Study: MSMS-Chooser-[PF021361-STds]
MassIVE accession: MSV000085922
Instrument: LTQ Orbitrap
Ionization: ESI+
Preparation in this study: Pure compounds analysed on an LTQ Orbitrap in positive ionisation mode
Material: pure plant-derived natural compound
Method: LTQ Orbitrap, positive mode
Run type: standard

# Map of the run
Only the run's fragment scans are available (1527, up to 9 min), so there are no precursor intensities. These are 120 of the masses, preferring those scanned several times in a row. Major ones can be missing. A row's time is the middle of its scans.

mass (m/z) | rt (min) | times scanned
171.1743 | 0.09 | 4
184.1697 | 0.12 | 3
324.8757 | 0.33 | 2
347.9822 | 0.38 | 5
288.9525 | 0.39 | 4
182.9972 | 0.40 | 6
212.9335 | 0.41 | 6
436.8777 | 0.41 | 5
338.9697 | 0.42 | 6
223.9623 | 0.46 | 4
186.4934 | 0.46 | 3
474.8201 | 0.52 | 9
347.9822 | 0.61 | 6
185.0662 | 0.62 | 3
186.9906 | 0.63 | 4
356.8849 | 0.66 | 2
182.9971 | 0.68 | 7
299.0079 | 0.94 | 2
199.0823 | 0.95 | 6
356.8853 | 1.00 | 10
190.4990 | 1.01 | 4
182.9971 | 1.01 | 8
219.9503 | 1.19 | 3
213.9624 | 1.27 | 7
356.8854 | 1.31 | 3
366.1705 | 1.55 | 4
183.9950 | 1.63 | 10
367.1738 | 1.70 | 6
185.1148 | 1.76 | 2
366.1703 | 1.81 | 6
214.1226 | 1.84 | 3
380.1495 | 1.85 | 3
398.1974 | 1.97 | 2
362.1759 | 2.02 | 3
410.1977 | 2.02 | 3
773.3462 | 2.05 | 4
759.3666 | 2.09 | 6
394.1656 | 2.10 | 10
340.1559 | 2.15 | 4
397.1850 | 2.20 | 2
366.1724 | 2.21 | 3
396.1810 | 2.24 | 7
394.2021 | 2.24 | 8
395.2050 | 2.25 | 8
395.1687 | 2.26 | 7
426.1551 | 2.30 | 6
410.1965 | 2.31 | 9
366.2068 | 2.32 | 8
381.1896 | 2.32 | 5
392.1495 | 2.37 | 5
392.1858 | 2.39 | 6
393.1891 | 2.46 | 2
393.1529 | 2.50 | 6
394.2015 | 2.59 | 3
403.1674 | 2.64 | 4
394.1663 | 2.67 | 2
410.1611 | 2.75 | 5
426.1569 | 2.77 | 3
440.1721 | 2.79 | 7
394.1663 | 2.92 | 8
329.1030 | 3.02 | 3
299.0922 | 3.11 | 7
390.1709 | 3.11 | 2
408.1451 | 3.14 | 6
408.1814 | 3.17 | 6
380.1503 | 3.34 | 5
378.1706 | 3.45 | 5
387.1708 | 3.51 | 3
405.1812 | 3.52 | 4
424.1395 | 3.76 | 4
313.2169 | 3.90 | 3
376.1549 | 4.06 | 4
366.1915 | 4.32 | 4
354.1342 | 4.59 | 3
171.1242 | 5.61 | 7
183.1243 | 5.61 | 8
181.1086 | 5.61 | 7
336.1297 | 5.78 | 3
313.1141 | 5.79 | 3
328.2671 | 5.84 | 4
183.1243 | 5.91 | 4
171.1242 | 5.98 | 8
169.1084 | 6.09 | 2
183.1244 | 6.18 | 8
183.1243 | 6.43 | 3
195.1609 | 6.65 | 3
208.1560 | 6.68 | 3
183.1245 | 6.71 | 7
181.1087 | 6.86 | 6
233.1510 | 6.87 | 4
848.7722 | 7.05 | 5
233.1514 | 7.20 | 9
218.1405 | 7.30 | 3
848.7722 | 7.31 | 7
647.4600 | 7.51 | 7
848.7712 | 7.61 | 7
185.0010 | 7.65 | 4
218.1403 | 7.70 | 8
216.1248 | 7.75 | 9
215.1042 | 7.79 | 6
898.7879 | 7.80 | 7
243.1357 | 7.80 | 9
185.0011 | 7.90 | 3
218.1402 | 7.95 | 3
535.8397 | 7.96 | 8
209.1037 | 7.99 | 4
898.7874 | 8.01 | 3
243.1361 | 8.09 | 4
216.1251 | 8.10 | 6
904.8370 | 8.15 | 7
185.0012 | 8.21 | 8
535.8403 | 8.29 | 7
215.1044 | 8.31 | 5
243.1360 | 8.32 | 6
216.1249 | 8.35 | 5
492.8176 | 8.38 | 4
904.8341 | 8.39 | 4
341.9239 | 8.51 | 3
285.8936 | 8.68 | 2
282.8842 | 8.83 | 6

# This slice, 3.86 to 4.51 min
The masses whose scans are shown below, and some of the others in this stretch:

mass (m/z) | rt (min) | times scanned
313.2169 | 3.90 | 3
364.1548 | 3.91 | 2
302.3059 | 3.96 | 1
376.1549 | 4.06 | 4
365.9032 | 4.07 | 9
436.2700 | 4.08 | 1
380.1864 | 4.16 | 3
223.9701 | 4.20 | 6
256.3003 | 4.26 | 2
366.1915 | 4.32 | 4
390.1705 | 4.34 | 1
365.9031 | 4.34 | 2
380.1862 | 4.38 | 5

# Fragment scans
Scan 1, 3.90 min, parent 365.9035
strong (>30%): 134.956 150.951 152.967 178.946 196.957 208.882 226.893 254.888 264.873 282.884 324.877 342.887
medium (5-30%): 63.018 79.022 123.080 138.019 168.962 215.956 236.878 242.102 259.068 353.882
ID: Reads as inorganic or metal-containing ion.

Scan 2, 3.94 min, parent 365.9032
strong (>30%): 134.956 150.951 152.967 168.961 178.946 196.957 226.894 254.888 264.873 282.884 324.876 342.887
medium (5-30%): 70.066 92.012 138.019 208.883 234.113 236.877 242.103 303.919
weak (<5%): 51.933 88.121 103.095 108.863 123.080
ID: Reads as inorganic or metal-containing ion.

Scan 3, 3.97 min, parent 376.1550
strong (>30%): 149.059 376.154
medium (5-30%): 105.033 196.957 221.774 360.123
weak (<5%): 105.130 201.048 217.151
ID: Ion formula probably C23H22NO4+.

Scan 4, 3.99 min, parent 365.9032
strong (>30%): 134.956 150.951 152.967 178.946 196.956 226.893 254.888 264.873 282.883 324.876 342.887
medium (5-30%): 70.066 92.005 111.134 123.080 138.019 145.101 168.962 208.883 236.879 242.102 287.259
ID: Reads as inorganic or metal-containing ion.

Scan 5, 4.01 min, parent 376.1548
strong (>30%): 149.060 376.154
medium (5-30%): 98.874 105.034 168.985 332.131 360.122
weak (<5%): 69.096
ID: Ion formula probably C23H22NO4+.

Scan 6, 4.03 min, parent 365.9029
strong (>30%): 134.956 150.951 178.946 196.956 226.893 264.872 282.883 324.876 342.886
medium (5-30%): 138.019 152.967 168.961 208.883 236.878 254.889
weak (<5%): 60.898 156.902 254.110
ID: Reads as inorganic or metal-containing ion.

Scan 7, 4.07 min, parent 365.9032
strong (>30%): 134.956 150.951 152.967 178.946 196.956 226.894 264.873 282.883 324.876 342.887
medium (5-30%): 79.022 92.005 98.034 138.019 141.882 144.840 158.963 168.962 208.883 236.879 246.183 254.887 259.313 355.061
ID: Reads as inorganic or metal-containing ion.

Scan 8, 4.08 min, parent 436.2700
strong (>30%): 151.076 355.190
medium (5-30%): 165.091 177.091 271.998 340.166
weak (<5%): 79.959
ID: Fragments: 355.190 C22H27O4+, 177.091 C11H13O2+, 151.076 C9H11O2+. Level 2: 4-[(2R,3R)-3-[(3,4-dimethoxyphenyl)methyl]-4-methoxy-2-(methoxymethyl)butyl]-1,2-dimethoxybenzene | C24H34O6 | [M+NH4]+ | c1(CC(COC)C(COC)Cc2ccc(OC)c(OC)c2)ccc(OC)c(OC)c1. (Lignans, neolignans and related compounds > Dibenzylbutane lignans)

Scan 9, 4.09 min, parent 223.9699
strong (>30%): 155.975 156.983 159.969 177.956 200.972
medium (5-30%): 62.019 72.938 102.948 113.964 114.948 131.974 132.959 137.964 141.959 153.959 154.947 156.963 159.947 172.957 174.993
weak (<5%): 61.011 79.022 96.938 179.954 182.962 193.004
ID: Reads as inorganic or metal-containing ion.

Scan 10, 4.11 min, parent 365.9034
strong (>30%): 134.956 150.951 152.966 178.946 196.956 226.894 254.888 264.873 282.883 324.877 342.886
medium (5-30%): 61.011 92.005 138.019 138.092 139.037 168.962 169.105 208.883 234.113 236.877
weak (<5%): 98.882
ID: Reads as inorganic or metal-containing ion.

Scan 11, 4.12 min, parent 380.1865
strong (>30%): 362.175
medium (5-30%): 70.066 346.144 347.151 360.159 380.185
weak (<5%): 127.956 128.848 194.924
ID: Likely formula C23H25NO4 ([M+H]+, ion C23H26NO4+).
Structure candidates for C23H25NO4 [M+H]+, most likely first: 24% Pergularinine, COc1ccc2c3c(c4cc(OC)c(OC)cc4c2c1)CN1CCCC1C3O; 12% COc1ccc2c3c(c4cc(OC)c(OC)cc4c2c1)C(O)C1CCCN1C3; 5% COc1cnc2c3c(c4cc(OC)c(OC)cc4c2c1)CC1CCCC1C3O; 59% not listed

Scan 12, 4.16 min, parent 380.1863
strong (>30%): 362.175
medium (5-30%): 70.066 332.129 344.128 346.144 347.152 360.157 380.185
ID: Fragments: 362.175 C23H24NO3+, 346.144 C22H20NO3+. Likely formula C23H25NO4 ([M+H]+, ion C23H26NO4+).
Structure candidates for C23H25NO4 [M+H]+, most likely first: 24% Pergularinine, COc1ccc2c3c(c4cc(OC)c(OC)cc4c2c1)CN1CCCC1C3O; 12% COc1ccc2c3c(c4cc(OC)c(OC)cc4c2c1)C(O)C1CCCN1C3; 5% COc1cnc2c3c(c4cc(OC)c(OC)cc4c2c1)CC1CCCC1C3O; 59% not listed

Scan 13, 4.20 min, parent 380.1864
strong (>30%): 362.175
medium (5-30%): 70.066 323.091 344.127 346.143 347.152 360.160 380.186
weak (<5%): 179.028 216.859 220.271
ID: Assigned product ions: 362.175 C23H24NO3+, 346.143 C22H20NO3+. Likely formula C23H25NO4 ([M+H]+, ion C23H26NO4+).
Structure candidates for C23H25NO4 [M+H]+, most likely first: 24% Pergularinine, COc1ccc2c3c(c4cc(OC)c(OC)cc4c2c1)CN1CCCC1C3O; 12% COc1ccc2c3c(c4cc(OC)c(OC)cc4c2c1)C(O)C1CCCN1C3; 5% COc1cnc2c3c(c4cc(OC)c(OC)cc4c2c1)CC1CCCC1C3O; 59% not listed

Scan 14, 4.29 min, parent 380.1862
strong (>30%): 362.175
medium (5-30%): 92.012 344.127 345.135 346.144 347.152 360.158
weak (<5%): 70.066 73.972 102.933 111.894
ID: Likely formula C23H25NO4 ([M+H]+, ion C23H26NO4+).
Structure candidates for C23H25NO4 [M+H]+, most likely first: 23% Pergularinine, COc1ccc2c3c(c4cc(OC)c(OC)cc4c2c1)CN1CCCC1C3O; 12% COc1ccc2c3c(c4cc(OC)c(OC)cc4c2c1)C(O)C1CCCN1C3; 5% COc1cnc2c3c(c4cc(OC)c(OC)cc4c2c1)CC1CCCC1C3O; 60% not listed

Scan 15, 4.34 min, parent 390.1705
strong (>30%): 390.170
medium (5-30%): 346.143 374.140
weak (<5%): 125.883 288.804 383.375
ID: Peaks explained: 374.140 C23H20NO4+, 346.143 C22H20NO3+. Ion formula probably C24H24NO4+.

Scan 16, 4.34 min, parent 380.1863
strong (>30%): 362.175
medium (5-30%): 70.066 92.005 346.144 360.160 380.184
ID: Likely formula C23H25NO4 ([M+H]+, ion C23H26NO4+).
Structure candidates for C23H25NO4 [M+H]+, most likely first: 24% Pergularinine, COc1ccc2c3c(c4cc(OC)c(OC)cc4c2c1)CN1CCCC1C3O; 12% COc1ccc2c3c(c4cc(OC)c(OC)cc4c2c1)C(O)C1CCCN1C3; 5% COc1cnc2c3c(c4cc(OC)c(OC)cc4c2c1)CC1CCCC1C3O; 59% not listed

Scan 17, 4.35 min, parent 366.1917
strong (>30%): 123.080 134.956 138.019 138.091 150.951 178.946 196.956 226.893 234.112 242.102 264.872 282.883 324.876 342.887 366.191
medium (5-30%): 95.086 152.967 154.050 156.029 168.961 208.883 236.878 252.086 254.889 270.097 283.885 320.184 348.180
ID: Losses from the precursor: H2O to 348.180, CH2O2 to 320.184. By mass alone: 95.086 C7H11+.

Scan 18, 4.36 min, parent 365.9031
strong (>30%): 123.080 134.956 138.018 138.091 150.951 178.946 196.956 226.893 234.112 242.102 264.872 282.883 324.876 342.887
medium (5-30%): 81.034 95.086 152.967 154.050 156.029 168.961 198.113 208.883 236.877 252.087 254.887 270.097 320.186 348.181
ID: Reads as inorganic or metal-containing ion.

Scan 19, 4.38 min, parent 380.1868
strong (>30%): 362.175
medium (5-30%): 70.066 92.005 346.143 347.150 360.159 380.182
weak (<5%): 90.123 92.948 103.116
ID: Likely formula C23H25NO4 ([M+H]+, ion C23H26NO4+).
Structure candidates for C23H25NO4 [M+H]+, most likely first: 24% Pergularinine, COc1ccc2c3c(c4cc(OC)c(OC)cc4c2c1)CN1CCCC1C3O; 12% COc1ccc2c3c(c4cc(OC)c(OC)cc4c2c1)C(O)C1CCCN1C3; 5% COc1cnc2c3c(c4cc(OC)c(OC)cc4c2c1)CC1CCCC1C3O; 59% not listed

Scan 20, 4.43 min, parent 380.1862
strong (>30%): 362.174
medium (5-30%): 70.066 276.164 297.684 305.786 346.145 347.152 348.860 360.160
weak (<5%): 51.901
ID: Assigned product ions: 362.174 C23H24NO3+, 346.145 C22H20NO3+, 70.066 C4H8N+. Likely formula C23H25NO4 ([M+H]+, ion C23H26NO4+).
Structure candidates for C23H25NO4 [M+H]+, most likely first: 23% Pergularinine, COc1ccc2c3c(c4cc(OC)c(OC)cc4c2c1)CN1CCCC1C3O; 12% COc1ccc2c3c(c4cc(OC)c(OC)cc4c2c1)C(O)C1CCCN1C3; 5% COc1cnc2c3c(c4cc(OC)c(OC)cc4c2c1)CC1CCCC1C3O; 60% not listed

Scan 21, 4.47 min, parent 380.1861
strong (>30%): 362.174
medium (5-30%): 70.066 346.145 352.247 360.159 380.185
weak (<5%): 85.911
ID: Fragment formulas: 362.174 C23H24NO3+, 346.145 C22H20NO3+, 70.066 C4H8N+. Likely formula C23H25NO4 ([M+H]+, ion C23H26NO4+).
Structure candidates for C23H25NO4 [M+H]+, most likely first: 24% Pergularinine, COc1ccc2c3c(c4cc(OC)c(OC)cc4c2c1)CN1CCCC1C3O; 12% COc1ccc2c3c(c4cc(OC)c(OC)cc4c2c1)C(O)C1CCCN1C3; 5% COc1cnc2c3c(c4cc(OC)c(OC)cc4c2c1)CC1CCCC1C3O; 59% not listed

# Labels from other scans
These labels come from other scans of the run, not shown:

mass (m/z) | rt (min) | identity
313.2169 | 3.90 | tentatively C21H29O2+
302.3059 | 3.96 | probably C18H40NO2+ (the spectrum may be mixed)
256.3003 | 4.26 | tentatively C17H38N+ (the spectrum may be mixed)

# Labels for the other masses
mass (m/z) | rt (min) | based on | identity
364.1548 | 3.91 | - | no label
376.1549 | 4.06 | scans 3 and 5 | tentatively C23H22NO4+
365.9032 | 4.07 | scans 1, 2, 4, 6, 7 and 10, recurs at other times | probably an inorganic or metal-containing ion (perhaps background, or a peak's tail)
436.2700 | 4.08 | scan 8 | putatively 4-[(2R,3R)-3-[(3,4-dimethoxyphenyl)methyl]-4-methoxy-2-(methoxymethyl)butyl]-1,2-dimethoxybenzene, C24H34O6 [M+NH4]+
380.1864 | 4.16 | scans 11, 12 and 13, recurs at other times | probably C23H25NO4 [M+H]+ (perhaps background, or a peak's tail)
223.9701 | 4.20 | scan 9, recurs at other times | probably an inorganic or metal-containing ion (perhaps background, or a peak's tail)
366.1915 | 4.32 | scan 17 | no label
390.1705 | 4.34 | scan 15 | tentatively C24H24NO4+
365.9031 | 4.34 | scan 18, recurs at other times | probably an inorganic or metal-containing ion (perhaps background, or a peak's tail)
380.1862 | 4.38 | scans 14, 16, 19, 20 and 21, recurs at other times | probably C23H25NO4 [M+H]+ (perhaps background, or a peak's tail)